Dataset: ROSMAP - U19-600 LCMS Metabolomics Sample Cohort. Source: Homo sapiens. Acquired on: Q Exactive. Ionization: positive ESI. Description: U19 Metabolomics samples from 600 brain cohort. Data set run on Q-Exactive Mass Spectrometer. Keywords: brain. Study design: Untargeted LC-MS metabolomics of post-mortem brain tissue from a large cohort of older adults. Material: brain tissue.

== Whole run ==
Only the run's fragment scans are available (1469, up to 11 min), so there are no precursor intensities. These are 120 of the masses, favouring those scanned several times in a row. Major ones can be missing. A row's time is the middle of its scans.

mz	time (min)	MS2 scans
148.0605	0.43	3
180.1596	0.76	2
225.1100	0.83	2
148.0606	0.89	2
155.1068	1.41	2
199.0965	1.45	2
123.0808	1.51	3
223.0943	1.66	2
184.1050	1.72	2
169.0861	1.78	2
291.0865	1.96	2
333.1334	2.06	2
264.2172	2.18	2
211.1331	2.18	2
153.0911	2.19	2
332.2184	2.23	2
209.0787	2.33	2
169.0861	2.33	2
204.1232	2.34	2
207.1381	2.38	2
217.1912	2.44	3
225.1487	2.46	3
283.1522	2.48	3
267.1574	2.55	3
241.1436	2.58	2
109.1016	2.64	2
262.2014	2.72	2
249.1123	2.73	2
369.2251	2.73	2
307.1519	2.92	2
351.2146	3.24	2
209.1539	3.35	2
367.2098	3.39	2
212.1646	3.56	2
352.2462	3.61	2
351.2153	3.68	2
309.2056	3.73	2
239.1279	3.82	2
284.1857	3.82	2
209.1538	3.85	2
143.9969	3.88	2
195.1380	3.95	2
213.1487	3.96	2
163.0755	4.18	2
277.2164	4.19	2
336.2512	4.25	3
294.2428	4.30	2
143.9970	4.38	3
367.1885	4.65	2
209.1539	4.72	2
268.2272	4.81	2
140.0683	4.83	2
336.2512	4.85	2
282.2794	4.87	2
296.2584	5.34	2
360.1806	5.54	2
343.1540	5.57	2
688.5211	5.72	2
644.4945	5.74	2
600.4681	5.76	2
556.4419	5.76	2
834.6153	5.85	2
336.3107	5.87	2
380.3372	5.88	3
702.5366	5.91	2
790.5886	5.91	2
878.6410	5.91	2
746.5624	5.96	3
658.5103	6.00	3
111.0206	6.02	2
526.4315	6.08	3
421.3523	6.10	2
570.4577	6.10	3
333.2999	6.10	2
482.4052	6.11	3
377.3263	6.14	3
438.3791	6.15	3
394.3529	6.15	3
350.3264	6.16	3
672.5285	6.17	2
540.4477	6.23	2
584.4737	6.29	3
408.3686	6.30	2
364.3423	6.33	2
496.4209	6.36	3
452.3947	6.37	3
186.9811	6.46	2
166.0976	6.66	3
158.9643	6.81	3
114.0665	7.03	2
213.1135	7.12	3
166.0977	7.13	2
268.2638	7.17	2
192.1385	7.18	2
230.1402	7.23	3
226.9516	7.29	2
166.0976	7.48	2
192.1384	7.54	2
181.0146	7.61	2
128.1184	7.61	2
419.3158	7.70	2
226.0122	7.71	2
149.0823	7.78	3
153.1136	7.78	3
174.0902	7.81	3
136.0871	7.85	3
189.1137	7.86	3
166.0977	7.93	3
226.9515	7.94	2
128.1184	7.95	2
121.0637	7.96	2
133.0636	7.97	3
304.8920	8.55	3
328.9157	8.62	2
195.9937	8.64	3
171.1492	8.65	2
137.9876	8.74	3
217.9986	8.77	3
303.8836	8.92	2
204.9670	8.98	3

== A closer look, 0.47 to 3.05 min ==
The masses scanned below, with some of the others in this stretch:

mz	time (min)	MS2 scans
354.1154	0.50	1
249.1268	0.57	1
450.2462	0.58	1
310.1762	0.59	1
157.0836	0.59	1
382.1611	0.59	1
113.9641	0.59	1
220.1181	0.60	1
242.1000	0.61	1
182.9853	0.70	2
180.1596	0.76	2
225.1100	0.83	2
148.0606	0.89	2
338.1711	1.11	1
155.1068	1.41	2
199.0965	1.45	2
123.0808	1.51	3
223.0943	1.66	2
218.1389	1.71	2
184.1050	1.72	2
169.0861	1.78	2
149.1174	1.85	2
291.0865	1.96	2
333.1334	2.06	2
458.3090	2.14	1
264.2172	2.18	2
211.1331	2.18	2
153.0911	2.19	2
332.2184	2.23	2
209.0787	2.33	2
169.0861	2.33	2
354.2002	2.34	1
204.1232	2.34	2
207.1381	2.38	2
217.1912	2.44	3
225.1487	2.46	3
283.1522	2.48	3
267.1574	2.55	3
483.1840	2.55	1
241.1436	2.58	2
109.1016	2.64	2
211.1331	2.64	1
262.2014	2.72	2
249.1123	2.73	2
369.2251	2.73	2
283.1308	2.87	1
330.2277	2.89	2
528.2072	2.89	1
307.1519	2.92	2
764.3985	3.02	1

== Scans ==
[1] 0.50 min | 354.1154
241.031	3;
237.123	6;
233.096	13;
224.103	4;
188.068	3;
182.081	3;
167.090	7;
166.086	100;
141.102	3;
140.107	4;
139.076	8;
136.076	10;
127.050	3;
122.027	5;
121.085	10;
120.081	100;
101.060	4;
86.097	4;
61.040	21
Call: By mass alone: 136.076 C8H10NO+, 120.081 C8H10N+.

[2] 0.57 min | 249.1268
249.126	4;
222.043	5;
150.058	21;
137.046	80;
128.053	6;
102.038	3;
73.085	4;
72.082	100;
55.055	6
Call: [M+H]+ of C10H20N2O3S; probably CSCCC(NC(=O)C(N)C(C)C)C(=O)O or a near isomer.
Peak formulas, by exact mass:
249.126 C10H21N2O3S+ precursor
150.058 C5H12NO2S+ loss of C5H9NO
128.053 C6H10NS+ loss of C4H11NO3
72.082 C4H10N+ loss of C6H11NO3S
55.055 C4H7+ loss of C6H14N2O3S

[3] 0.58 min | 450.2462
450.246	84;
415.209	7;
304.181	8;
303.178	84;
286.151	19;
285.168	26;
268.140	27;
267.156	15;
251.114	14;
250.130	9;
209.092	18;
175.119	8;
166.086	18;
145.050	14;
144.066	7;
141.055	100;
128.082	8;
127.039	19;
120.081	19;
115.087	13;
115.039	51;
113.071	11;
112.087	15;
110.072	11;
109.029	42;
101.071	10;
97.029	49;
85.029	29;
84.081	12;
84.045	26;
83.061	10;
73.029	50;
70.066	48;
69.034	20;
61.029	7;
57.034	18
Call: [M+H]+ of C20H31N7O5; a weak lead is Gln-Arg-Phe, NC(=O)CCC(N)C(=O)NC(CCCN=C(N)N)C(=O)NC(Cc1ccccc1)C(=O)O or something close to it. A better scan would help confirm this.
Peak formulas, by exact mass:
450.246 C20H32N7O5+ precursor
303.178 C11H23N6O4+ loss of C9H9NO
286.151 C11H20N5O4+ loss of C9H12N2O
285.168 C11H21N6O3+ loss of C9H11NO2
268.140 C11H18N5O3+ loss of C9H14N2O2
267.156 C11H19N6O2+ loss of C9H13NO3
251.114 C11H15N4O3+ loss of C9H17N3O2
250.130 C11H16N5O2+
209.092 C10H13N2O3+
175.119 C6H15N4O2+
166.086 C9H12NO2+
145.050 C6H9O4+
144.066 C6H10NO3+
141.055 C7H9O3+
128.082 C5H10N3O+
127.039 C6H7O3+
120.081 C8H10N+
115.087 C5H11N2O+
115.039 C5H7O3+
113.071 C5H9N2O+
112.087 C5H10N3+
110.072 C5H8N3+
109.029 C6H5O2+
101.071 C4H9N2O+
97.029 C5H5O2+
85.029 C4H5O2+
84.081 C5H10N+
84.045 C4H6NO+
83.061 C4H7N2+
73.029 C3H5O2+
70.066 C4H8N+
69.034 C4H5O+
61.029 C2H5O2+
57.034 C3H5O+

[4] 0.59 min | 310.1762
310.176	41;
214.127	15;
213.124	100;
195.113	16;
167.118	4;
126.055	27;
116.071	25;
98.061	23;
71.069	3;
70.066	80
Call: [M+H]+ of C15H23N3O4; probably Pro-Pro-Pro, O=C(O)C1CCCN1C(=O)C1CCCN1C(=O)C1CCCN1 or a near isomer.
Peak formulas, by exact mass:
310.176 C15H24N3O4+ precursor
213.124 C10H17N2O3+ loss of C5H7NO
195.113 C10H15N2O2+ loss of C5H9NO2
126.055 C6H8NO2+ loss of C9H16N2O2
116.071 C5H10NO2+ loss of C10H14N2O2
98.061 C5H8NO+
70.066 C4H8N+

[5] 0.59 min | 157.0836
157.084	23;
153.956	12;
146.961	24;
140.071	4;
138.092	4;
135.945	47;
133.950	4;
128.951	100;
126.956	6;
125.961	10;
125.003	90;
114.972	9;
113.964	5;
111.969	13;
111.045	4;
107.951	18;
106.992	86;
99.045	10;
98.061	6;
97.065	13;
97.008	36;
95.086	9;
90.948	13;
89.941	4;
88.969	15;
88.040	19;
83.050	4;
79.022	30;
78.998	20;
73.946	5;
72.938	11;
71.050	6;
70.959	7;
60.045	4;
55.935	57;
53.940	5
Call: Composition C6H14NaO3+; not identified further. Another ion of the same compound would help confirm this. Some main peaks are unassigned, so the spectrum may be mixed.

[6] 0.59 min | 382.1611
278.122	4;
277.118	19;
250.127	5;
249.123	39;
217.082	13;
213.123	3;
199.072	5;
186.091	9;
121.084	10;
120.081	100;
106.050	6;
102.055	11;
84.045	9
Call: [M+H]+ of C17H23N3O7; probably Phe-Glu-Ser, NC(Cc1ccccc1)C(=O)NC(CCC(=O)O)C(=O)NC(CO)C(=O)O or a near isomer. Likely class: Polypeptides.
Peak formulas, by exact mass:
277.118 C14H17N2O4+ loss of C3H7NO3
249.123 C13H17N2O3+ loss of C4H7NO4
217.082 C8H13N2O5+ loss of C9H11NO2
199.072 C8H11N2O4+ loss of C9H13NO3
186.091 C12H12NO+ loss of C5H12N2O6
120.081 C8H10N+
106.050 C3H8NO3+
102.055 C4H8NO2+
84.045 C4H6NO+

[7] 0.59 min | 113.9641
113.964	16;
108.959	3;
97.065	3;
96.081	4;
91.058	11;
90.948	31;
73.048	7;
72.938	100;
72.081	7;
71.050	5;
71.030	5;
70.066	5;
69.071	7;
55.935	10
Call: Likely iron adduct ion: FeC2H4NO+.

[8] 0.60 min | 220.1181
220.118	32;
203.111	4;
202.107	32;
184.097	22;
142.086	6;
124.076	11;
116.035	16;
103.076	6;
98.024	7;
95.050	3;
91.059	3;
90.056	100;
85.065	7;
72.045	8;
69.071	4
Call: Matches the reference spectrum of pantothenic acid. Formula C9H17NO5, ion [M+H]+, structure N(CCC(=O)O)C(=O)C(O)C(C)(C)CO.
Peak formulas, by exact mass:
220.118 C9H18NO5+ precursor
202.107 C9H16NO4+ loss of H2O
184.097 C9H14NO3+ loss of 2 H2O
142.086 C7H12NO2+ loss of C2H6O3
124.076 C7H10NO+
116.035 C4H6NO3+ loss of C5H12O2
103.076 C5H11O2+ loss of C4H7NO3
98.024 C4H4NO2+
95.050 C6H7O+
90.056 C3H8NO2+ loss of C6H10O3
85.065 C5H9O+ loss of C4H9NO4
72.045 C3H6NO+ loss of C6H12O4
69.071 C5H9+ loss of C4H9NO5

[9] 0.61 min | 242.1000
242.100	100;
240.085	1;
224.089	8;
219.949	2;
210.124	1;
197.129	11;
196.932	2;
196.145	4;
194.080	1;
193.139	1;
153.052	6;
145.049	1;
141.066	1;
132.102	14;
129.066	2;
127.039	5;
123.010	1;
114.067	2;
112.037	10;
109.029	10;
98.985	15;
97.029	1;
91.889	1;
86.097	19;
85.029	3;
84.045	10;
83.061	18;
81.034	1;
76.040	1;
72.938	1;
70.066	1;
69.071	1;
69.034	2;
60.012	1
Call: Elutes with scan 8, and the two masses fit one molecule, C9H17NO5, as [M+H]+ there and [M+Na]+ here. Likely pantothenic acid, CC(C)(CO)C(O)C(=O)NCCC(=O)O (C9H17NO5, [M+Na]+).
Peak formulas, by exact mass:
242.100 C9H17NNaO5+ precursor
224.089 C9H15NNaO4+ loss of H2O
194.080 C8H13NNaO3+ loss of CH4O2
153.052 C6H10NaO3+ loss of C3H7NO2
145.049 C6H9O4+ loss of C3H8NNaO
132.102 C6H14NO2+ loss of C3H3NaO3
127.039 C6H7O3+
112.037 C3H7NNaO2+ loss of C6H10O3
109.029 C6H5O2+
97.029 C5H5O2+
86.097 C5H12N+ loss of C4H5NaO5
85.029 C4H5O2+ loss of C5H12NNaO3
84.045 C4H6NO+ loss of C5H11NaO4
81.034 C5H5O+
76.040 C2H6NO2+ loss of C7H11NaO3
70.066 C4H8N+ loss of C5H9NaO5
69.071 C5H9+ loss of C4H8NNaO5
69.034 C4H5O+ loss of C5H12NNaO4
Structure candidates for C9H17NO5 [M+Na]+, most likely first:
pantothenic acid, CC(C)(CO)C(O)C(=O)NCCC(=O)O: 72%
none of these: 28%

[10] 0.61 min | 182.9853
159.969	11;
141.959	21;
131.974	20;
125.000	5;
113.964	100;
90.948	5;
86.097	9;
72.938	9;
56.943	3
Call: Reads as inorganic or metal-containing ion.

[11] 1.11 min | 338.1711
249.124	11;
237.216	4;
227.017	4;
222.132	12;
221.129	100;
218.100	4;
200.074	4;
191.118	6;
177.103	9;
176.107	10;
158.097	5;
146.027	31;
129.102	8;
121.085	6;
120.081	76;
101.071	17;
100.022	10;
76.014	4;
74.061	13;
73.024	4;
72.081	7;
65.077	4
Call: [M+H]+ of C16H23N3O5; a weak lead is Thr-Phe-Ala, CC(NC(=O)C(Cc1ccccc1)NC(=O)C(N)C(C)O)C(=O)O or something close to it.
Peak formulas, by exact mass:
249.124 C13H17N2O3+ loss of C3H7NO2
221.129 C12H17N2O2+ loss of C4H7NO3
191.118 C11H15N2O+ loss of C5H9NO4
177.103 C10H13N2O+ loss of C6H11NO4
176.107 C11H14NO+ loss of C5H10N2O4
158.097 C11H12N+ loss of C5H12N2O5
129.102 C6H13N2O+
120.081 C8H10N+
101.071 C4H9N2O+
74.061 C3H8NO+
72.081 C4H10N+

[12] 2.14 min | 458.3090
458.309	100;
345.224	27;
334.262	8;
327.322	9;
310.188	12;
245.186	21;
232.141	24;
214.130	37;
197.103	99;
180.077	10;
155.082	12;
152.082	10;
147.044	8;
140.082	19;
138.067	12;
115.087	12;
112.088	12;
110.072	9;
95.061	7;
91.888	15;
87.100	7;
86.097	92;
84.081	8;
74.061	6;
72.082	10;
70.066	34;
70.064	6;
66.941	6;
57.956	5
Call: C20H40N7O5+; most likely C20H39N7O5 as [M+H]+. No structure assigned.
Peak formulas, by exact mass:
458.309 C20H40N7O5+ precursor
345.224 C14H29N6O4+ loss of C6H11NO
334.262 C18H32N5O+ loss of C2H8N2O4
310.188 C14H24N5O3+ loss of C6H16N2O2
245.186 C12H25N2O3+
232.141 C8H18N5O3+
214.130 C8H16N5O2+
197.103 C8H13N4O2+
180.077 C8H10N3O2+
155.082 C7H11N2O2+
152.082 C7H10N3O+
147.044 C9H7O2+
140.082 C6H10N3O+
138.067 C6H8N3O+
115.087 C5H11N2O+
112.088 C5H10N3+
110.072 C5H8N3+
95.061 C5H7N2+
86.097 C5H12N+
84.081 C5H10N+
74.061 C3H8NO+
72.082 C4H10N+
70.066 C4H8N+

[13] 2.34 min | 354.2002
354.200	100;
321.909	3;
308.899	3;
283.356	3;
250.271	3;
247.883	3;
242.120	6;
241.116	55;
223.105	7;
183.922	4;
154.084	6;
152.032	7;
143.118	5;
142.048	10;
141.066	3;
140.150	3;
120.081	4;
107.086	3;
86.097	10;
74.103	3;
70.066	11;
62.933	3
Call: Ion formula probably C15H29N3NaO5+.
Peak formulas, by exact mass:
354.200 C15H29N3NaO5+ precursor
241.116 C9H18N2NaO4+ loss of C6H11NO
223.105 C9H16N2NaO3+ loss of C6H13NO2
154.084 C6H13NNaO2+
152.032 C5H7NNaO3+
143.118 C7H15N2O+
142.048 C4H9NNaO3+
141.066 C6H9N2O2+
120.081 C8H10N+
107.086 C8H11+
86.097 C5H12N+
70.066 C4H8N+
Structure candidates for C15H29N3O5 [M+Na]+, most likely first:
Val-Thr-Ile, CCC(C)C(NC(=O)C(NC(=O)C(N)C(C)C)C(C)O)C(=O)O: 7%
Thr-Val-Leu, CC(C)CC(NC(=O)C(NC(=O)C(N)C(C)O)C(C)C)C(=O)O: 6%
none of these: 87%

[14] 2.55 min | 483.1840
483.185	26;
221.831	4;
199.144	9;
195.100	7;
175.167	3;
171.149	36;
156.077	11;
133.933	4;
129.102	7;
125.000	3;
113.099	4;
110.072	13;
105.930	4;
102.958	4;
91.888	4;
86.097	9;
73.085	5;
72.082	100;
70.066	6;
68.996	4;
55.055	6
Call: Composition C21H32NaO11+; not identified further. Another ion of the same compound would help confirm this. Some main peaks are unassigned, so the spectrum may be mixed.

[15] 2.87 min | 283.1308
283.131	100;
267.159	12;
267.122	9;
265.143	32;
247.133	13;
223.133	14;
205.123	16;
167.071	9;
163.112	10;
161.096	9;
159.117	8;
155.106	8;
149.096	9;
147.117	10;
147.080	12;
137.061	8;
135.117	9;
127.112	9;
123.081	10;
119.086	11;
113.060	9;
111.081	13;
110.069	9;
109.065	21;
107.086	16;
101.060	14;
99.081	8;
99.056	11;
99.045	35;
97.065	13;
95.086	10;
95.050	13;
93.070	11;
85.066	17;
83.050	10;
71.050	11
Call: By mass alone: 163.112 C11H15O+, 161.096 C11H13O+, 149.096 C10H13O+, 147.117 C11H15+, 147.080 C10H11O+, 137.061 C8H9O2+, 135.117 C10H15+, 127.112 C8H15O+, 123.081 C8H11O+, 119.086 C9H11+, 113.060 C6H9O2+, 111.081 C7H11O+, 109.065 C7H9O+, 107.086 C8H11+, 101.060 C5H9O2+, 99.081 C6H11O+, 99.056 C4H7N2O+, 99.045 C5H7O2+, 97.065 C6H9O+, 95.086 C7H11+, 95.050 C6H7O+, 93.070 C7H9+, 85.066 C5H9O+, 83.050 C5H7O+.

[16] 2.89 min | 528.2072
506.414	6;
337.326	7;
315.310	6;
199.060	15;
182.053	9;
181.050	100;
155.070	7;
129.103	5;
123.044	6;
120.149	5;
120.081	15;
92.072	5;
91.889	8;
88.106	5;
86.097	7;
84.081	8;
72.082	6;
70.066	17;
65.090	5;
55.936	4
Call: C24H34NO12+; most likely C24H30O12 as [M+NH4]+. No structure assigned. A better scan would help confirm this.
Peak formulas, by exact mass:
199.060 C9H11O5+
181.050 C9H9O4+
155.070 C8H11O3+
123.044 C7H7O2+

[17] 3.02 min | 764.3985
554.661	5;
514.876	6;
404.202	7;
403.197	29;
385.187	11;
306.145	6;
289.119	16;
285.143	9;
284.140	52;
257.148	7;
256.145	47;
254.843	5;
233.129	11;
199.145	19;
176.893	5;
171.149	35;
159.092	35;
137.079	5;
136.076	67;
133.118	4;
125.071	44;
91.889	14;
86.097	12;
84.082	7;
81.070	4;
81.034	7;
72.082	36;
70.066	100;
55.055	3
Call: [M+H]+ of C39H53N7O9; probably CC(C)C(N)C(=O)NC(C(=O)NC(Cc1ccc(O)cc1)C(=O)N1CCCC1C(=O)NC(Cc1c[nH]c2ccccc12)C(=O)NC(C(=O)O)C(C)O)C(C)C or a near isomer.
Peak formulas, by exact mass:
403.197 C19H31O9+
306.145 C15H20N3O4+
289.119 C15H17N2O4+
284.140 C16H18N3O2+
256.145 C15H18N3O+
233.129 C13H17N2O2+
199.145 C10H19N2O2+
171.149 C9H19N2O+
159.092 C10H11N2+
136.076 C8H10NO+
125.071 C6H9N2O+
86.097 C5H12N+
84.082 C5H10N+
81.070 C6H9+
81.034 C5H5O+
72.082 C4H10N+
70.066 C4H8N+

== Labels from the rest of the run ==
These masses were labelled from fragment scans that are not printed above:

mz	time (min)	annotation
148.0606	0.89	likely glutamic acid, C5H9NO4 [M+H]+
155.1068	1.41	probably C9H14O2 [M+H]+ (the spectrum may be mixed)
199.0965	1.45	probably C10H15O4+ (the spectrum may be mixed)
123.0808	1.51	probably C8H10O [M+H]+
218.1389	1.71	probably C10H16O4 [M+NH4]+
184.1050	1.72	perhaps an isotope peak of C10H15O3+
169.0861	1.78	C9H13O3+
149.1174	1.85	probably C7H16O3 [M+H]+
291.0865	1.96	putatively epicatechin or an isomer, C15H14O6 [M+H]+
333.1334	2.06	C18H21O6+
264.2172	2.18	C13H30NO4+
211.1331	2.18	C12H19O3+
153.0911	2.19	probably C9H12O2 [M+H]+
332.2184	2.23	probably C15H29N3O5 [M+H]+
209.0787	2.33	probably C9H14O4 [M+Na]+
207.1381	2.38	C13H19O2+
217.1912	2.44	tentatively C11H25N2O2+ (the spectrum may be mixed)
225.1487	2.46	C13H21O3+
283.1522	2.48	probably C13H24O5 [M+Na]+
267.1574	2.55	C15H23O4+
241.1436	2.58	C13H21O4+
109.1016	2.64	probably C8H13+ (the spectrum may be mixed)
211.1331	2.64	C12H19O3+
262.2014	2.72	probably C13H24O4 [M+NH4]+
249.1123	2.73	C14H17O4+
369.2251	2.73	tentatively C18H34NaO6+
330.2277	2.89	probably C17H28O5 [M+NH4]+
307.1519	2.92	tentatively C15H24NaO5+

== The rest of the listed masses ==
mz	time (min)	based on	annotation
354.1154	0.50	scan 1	unknown
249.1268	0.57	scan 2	likely CSCCC(NC(=O)C(N)C(C)C)C(=O)O or an isomer, C10H20N2O3S [M+H]+
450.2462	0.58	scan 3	tentatively Gln-Arg-Phe or an isomer, C20H31N7O5 [M+H]+
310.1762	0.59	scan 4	likely Pro-Pro-Pro or an isomer, C15H23N3O4 [M+H]+
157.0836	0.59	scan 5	probably C6H14NaO3+ (the spectrum may be mixed)
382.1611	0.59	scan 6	likely Phe-Glu-Ser or an isomer, C17H23N3O7 [M+H]+
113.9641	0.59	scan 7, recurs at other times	probably an iron adduct ion (perhaps background, or a peak's tail)
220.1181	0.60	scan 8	putatively pantothenic acid, C9H17NO5 [M+H]+
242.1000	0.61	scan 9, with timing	probably [M+Na]+ of the molecule that gives 220.1181 (putatively pantothenic acid)
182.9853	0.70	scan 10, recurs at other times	probably an inorganic or metal-containing ion (perhaps background, or a peak's tail)
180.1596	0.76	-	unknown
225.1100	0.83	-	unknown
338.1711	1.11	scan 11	tentatively Thr-Phe-Ala or an isomer, C16H23N3O5 [M+H]+
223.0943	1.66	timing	probably [M+Na]+ of the molecule that gives 218.1389 (C10H16O4)
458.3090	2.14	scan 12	probably C20H39N7O5 [M+H]+
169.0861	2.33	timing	probably [M+H-H2O]+ of the molecule that gives 209.0787 (C9H14O4)
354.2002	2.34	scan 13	tentatively C15H29N3NaO5+
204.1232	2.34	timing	probably [M+NH4]+ of the molecule that gives 209.0787 (C9H14O4)
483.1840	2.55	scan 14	probably C21H32NaO11+ (the spectrum may be mixed)
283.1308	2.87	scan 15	unknown
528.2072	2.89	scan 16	probably C24H30O12 [M+NH4]+
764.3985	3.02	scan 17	likely CC(C)C(N)C(=O)NC(C(=O)NC(Cc1ccc(O)cc1)C(=O)N1CCCC1C(=O)NC(Cc1c[nH]c2ccccc12)C(=O)NC(C(=O)O)C(C)O)C(C)C or an isomer, C39H53N7O9 [M+H]+

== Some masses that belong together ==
- At 0.60 min, 2 masses probably come from one molecule, putatively pantothenic acid (C9H17NO5): 220.1181 [M+H]+ and 242.1000 [M+Na]+.
- At 1.71 min, 2 masses probably come from one molecule, C10H16O4: 218.1389 [M+NH4]+ and 223.0943 [M+Na]+.
- At 2.33 min, 3 masses probably come from one molecule, C9H14O4: 209.0787 [M+Na]+, 204.1232 [M+NH4]+ and 169.0861 [M+H-H2O]+.